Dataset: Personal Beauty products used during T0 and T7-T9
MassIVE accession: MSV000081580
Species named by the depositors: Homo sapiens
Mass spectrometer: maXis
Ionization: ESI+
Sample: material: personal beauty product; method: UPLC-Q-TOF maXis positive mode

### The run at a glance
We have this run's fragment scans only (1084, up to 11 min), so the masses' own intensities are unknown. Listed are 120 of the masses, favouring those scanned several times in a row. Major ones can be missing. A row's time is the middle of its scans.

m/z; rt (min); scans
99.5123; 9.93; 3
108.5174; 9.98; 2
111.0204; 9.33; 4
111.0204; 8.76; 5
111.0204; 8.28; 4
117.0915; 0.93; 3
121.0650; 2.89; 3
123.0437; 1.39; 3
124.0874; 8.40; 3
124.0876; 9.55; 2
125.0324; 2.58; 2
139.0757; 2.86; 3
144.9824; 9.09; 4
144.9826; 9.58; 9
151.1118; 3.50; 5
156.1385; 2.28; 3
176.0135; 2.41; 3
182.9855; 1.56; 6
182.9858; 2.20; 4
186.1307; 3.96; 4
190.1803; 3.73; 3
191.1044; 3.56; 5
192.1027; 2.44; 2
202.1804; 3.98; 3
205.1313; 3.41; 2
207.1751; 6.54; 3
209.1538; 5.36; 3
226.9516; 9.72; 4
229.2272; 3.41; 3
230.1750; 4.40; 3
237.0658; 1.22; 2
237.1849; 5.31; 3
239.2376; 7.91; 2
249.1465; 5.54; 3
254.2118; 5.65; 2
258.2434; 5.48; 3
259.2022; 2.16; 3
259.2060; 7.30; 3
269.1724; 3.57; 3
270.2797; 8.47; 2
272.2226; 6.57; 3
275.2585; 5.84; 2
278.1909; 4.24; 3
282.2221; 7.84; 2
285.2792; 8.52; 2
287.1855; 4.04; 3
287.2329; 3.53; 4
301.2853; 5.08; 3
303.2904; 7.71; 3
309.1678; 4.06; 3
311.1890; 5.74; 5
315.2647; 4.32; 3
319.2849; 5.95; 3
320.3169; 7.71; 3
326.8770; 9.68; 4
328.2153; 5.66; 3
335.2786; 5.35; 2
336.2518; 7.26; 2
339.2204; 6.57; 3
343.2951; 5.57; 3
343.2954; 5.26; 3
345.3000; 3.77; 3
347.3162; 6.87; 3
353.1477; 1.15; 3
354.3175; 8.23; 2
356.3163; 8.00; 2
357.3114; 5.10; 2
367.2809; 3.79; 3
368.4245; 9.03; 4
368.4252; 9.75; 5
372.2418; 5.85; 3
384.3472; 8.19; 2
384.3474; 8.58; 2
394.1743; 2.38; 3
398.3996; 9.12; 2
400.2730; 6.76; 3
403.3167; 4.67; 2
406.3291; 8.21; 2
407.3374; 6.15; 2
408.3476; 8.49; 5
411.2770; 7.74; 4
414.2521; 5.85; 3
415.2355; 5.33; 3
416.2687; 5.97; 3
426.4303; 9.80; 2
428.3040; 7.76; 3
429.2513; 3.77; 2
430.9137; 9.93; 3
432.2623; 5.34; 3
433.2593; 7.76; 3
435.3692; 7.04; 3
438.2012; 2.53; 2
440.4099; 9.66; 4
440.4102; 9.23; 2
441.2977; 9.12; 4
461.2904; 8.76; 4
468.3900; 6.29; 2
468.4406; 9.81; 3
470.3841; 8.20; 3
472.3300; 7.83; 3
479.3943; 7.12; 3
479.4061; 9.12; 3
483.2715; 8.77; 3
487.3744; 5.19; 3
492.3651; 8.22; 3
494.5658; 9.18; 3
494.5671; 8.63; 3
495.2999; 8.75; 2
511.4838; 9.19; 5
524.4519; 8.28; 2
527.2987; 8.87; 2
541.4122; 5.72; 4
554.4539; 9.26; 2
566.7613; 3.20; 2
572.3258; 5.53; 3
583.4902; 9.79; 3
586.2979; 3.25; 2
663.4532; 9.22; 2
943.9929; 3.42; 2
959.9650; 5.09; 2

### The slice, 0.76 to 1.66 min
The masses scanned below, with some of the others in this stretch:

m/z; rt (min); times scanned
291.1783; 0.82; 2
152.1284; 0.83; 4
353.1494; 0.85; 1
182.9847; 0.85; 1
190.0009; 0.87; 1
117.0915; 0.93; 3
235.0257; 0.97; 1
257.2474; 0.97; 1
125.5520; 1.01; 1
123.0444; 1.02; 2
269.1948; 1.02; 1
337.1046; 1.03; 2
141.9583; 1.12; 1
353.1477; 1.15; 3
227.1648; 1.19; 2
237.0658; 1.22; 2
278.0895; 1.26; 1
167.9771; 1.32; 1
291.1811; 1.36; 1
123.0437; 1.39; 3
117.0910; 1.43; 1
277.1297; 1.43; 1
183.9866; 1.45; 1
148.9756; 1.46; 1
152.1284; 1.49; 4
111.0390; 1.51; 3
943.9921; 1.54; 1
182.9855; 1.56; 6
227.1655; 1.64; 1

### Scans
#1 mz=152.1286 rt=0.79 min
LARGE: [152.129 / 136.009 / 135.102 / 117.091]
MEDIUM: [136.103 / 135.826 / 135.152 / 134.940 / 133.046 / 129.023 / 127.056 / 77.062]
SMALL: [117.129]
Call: Likely formula C6H14O3 ([M+NH4]+, ion C6H18NO3+). A better scan would help confirm this.
Peak formulas, by exact mass: 117.091: C6H13O2+ | 135.102: C6H15O3+ | 152.129: precursor
Ranked candidates for C6H14O3 [M+NH4]+: 2-(2-Ethoxyethoxy)ethanol, CCOCCOCCO (0.25) | 1,1'-oxydi-2-propanol, CC(O)COCC(C)O (0.05) | 3-(3-hydroxypropoxy)propan-1-ol, OCCCOCCCO (0.04) | not listed (0.66)

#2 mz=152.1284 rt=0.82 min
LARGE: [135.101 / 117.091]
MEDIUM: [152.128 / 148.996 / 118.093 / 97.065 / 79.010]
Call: Likely formula C6H14O3 ([M+NH4]+, ion C6H18NO3+).
Peak formulas, by exact mass: 117.091: C6H13O2+ | 135.101: C6H15O3+ | 152.128: precursor
Ranked candidates for C6H14O3 [M+NH4]+: 1,1'-oxydi-2-propanol, CC(O)COCC(C)O (0.17) | poly(propylene glycol) macromolecule, CC(O)COC(C)CO (0.12) | 3-(3-hydroxypropoxy)propan-1-ol, OCCCOCCCO (0.07) | not listed (0.64)

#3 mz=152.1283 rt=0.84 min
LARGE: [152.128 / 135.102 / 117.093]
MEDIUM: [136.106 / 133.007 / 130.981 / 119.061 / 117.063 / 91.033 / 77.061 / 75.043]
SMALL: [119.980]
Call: Composition C6H18NO3+; not identified further. A better scan would help confirm this.

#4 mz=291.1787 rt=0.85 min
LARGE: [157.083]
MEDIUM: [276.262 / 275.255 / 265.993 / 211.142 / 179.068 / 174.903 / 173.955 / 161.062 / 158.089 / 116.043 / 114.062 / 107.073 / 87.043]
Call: Composition C12H28NaO6+; not identified further. This ion alone may not settle the call.

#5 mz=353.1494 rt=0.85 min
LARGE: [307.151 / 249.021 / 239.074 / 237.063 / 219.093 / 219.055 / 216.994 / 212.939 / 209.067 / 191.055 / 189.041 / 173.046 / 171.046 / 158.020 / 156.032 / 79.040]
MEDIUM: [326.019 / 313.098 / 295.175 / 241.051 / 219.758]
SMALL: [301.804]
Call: Best ion formula, uncertain: C20H21N2O4+. A better scan would help confirm this.
Peak formulas, by exact mass: 79.040: C2H7O3+ | 219.093: C15H11N2+ | 241.051: C14H9O4+

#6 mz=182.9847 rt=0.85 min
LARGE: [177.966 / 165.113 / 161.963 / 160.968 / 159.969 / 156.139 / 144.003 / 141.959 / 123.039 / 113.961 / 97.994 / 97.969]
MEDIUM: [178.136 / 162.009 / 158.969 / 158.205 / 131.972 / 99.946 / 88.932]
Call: Likely inorganic or metal-containing ion. A better scan would help confirm this.

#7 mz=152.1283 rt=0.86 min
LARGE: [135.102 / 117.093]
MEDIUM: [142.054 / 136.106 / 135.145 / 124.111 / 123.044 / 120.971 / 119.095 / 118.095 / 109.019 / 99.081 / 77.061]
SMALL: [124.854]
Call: Likely formula C6H14O3 ([M+NH4]+, ion C6H18NO3+). A better scan would help confirm this.
Peak formulas, by exact mass: 77.061: C3H9O2+ | 99.081: C6H11O+ | 135.102: C6H15O3+
Ranked candidates for C6H14O3 [M+NH4]+: 1,1'-oxydi-2-propanol, CC(O)COCC(C)O (0.12) | 2-(2-Ethoxyethoxy)ethanol, CCOCCOCCO (0.09) | not listed (0.79)

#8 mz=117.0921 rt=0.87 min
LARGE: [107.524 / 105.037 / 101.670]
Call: Best ion formula, uncertain: C6H13O2+. Possibly formed in the source. Some main peaks are unassigned, so the spectrum may be mixed.

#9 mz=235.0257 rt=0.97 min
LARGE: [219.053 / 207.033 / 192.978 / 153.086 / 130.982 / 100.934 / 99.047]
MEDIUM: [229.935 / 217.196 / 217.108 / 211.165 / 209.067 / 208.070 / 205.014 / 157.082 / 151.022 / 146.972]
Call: Neutral losses: CH2O to 205.014, C3H6 to 192.978.

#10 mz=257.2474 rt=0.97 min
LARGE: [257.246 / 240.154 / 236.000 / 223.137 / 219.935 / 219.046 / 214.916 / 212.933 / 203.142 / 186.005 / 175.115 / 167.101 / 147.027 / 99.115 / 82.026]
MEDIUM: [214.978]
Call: Best ion formula, uncertain: C16H33O2+. A better scan would help confirm this. Some main peaks are unassigned, so the spectrum may be mixed.

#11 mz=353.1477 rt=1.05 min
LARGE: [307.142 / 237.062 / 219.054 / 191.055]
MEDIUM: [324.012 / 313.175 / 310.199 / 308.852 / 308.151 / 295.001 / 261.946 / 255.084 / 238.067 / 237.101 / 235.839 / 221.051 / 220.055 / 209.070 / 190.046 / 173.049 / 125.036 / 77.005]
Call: Best ion formula, uncertain: C20H21N2O4+. A better scan would help confirm this. Some main peaks are unassigned, so the spectrum may be mixed.

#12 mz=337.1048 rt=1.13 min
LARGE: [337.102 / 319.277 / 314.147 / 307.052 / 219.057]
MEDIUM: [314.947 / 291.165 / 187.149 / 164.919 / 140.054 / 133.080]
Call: Best ion formula, uncertain: C18H18NaO5+. This ion alone may not settle the call. Some main peaks are unassigned, so the spectrum may be mixed.

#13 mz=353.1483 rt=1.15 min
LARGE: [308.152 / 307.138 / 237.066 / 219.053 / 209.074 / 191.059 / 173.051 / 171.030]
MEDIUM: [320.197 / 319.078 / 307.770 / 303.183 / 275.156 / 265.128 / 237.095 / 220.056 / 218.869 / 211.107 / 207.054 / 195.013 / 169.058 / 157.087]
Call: Best ion formula, uncertain: C20H21N2O4+. A better scan would help confirm this.

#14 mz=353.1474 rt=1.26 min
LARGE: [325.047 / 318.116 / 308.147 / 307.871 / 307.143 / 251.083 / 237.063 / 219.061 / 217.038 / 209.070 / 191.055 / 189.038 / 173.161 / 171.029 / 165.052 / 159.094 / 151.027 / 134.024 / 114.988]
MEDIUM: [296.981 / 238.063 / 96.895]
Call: Best ion formula, uncertain: C20H21N2O4+. A better scan would help confirm this. Some main peaks are unassigned, so the spectrum may be mixed.

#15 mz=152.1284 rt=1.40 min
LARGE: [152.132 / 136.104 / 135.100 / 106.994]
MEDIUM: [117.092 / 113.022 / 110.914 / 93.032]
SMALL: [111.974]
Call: Composition C6H18NO3+; not identified further. A better scan would help confirm this.

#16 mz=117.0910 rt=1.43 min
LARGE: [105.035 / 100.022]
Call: Best ion formula, uncertain: C6H13O2+. A better scan would help confirm this. Some main peaks are unassigned, so the spectrum may be mixed.

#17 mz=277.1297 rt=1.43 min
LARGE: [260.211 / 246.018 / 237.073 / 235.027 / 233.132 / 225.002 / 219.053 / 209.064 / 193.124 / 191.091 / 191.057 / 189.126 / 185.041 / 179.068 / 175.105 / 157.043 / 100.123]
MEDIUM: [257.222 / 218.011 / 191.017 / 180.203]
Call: Composition C12H21O7+; not identified further. A better scan would help confirm this. Some main peaks are unassigned, so the spectrum may be mixed.

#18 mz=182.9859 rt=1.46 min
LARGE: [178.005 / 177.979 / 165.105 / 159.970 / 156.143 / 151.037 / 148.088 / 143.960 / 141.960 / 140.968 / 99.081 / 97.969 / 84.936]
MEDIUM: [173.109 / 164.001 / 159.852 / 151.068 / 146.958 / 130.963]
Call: Likely inorganic or metal-containing ion. A better scan would help confirm this.

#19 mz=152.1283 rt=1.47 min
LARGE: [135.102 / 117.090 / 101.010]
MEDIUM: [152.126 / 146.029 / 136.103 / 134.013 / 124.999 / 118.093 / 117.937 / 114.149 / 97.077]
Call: Likely formula C6H14O3 ([M+NH4]+, ion C6H18NO3+). A better scan would help confirm this.
Peak formulas, by exact mass: 117.090: C6H13O2+ | 135.102: C6H15O3+
Ranked candidates for C6H14O3 [M+NH4]+: 1,1'-oxydi-2-propanol, CC(O)COCC(C)O (0.12) | 2-(2-Ethoxyethoxy)ethanol, CCOCCOCCO (0.09) | not listed (0.79)

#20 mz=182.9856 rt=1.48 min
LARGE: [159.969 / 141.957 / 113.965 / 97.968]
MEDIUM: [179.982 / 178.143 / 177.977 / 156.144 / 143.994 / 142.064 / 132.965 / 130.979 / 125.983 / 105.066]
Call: Likely inorganic or metal-containing ion.

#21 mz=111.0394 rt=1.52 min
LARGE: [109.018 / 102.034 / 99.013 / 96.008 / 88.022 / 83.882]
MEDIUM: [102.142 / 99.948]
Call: No confident match or formula.

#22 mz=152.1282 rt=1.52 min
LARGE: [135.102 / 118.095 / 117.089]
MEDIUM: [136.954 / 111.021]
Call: Composition C6H18NO3+; not identified further. A better scan would help confirm this.

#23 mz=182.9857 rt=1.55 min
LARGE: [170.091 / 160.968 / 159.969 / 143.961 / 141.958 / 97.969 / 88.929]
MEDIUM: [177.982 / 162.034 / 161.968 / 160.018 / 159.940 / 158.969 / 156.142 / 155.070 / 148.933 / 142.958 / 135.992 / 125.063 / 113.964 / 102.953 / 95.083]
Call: Likely inorganic or metal-containing ion. A better scan would help confirm this.

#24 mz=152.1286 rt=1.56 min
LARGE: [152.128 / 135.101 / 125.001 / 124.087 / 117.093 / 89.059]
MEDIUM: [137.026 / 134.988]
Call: Composition C6H18NO3+; not identified further. A better scan would help confirm this.

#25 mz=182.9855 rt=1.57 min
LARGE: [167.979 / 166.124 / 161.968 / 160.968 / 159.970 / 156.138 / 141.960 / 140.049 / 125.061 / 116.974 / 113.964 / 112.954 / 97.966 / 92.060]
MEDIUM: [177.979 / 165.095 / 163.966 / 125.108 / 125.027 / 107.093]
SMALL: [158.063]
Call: Likely inorganic or metal-containing ion. A better scan would help confirm this.

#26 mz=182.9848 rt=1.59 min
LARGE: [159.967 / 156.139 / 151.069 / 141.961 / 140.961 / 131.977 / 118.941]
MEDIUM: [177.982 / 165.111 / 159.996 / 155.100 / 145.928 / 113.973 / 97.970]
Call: Likely inorganic or metal-containing ion. A better scan would help confirm this.

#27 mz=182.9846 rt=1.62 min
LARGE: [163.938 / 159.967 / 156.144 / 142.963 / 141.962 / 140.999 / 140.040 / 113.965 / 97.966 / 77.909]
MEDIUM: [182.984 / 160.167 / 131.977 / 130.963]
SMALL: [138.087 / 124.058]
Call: Likely inorganic or metal-containing ion. A better scan would help confirm this.

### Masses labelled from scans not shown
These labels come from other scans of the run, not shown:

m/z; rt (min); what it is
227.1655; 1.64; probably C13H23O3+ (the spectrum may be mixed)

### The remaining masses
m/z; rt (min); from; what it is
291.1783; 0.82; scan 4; probably C12H28NaO6+
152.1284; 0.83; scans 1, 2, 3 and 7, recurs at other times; probably C6H14O3 [M+NH4]+ (perhaps background, or a peak's tail)
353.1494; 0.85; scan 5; tentatively C20H21N2O4+
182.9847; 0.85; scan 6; probably an inorganic or metal-containing ion
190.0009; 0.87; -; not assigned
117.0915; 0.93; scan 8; tentatively C6H13O2+ (the spectrum may be mixed)
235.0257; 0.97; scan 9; not assigned
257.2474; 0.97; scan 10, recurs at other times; tentatively C16H33O2+ (the spectrum may be mixed) (perhaps background, or a peak's tail)
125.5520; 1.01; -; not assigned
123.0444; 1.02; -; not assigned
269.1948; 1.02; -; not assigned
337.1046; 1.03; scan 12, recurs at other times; tentatively C18H18NaO5+ (the spectrum may be mixed) (perhaps background, or a peak's tail)
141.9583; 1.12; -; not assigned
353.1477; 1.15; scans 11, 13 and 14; tentatively C20H21N2O4+ (the spectrum may be mixed)
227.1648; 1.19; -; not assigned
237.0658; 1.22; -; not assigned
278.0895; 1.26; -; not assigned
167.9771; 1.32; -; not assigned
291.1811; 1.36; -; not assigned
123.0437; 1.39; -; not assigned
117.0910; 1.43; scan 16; tentatively C6H13O2+ (the spectrum may be mixed)
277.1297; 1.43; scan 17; probably C12H21O7+ (the spectrum may be mixed)
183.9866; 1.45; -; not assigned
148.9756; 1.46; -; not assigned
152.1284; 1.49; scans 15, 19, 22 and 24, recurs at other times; probably C6H14O3 [M+NH4]+ (perhaps background, or a peak's tail)
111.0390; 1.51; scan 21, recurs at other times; not assigned (perhaps background, or a peak's tail)
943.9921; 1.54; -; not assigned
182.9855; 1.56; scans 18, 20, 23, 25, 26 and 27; probably an inorganic or metal-containing ion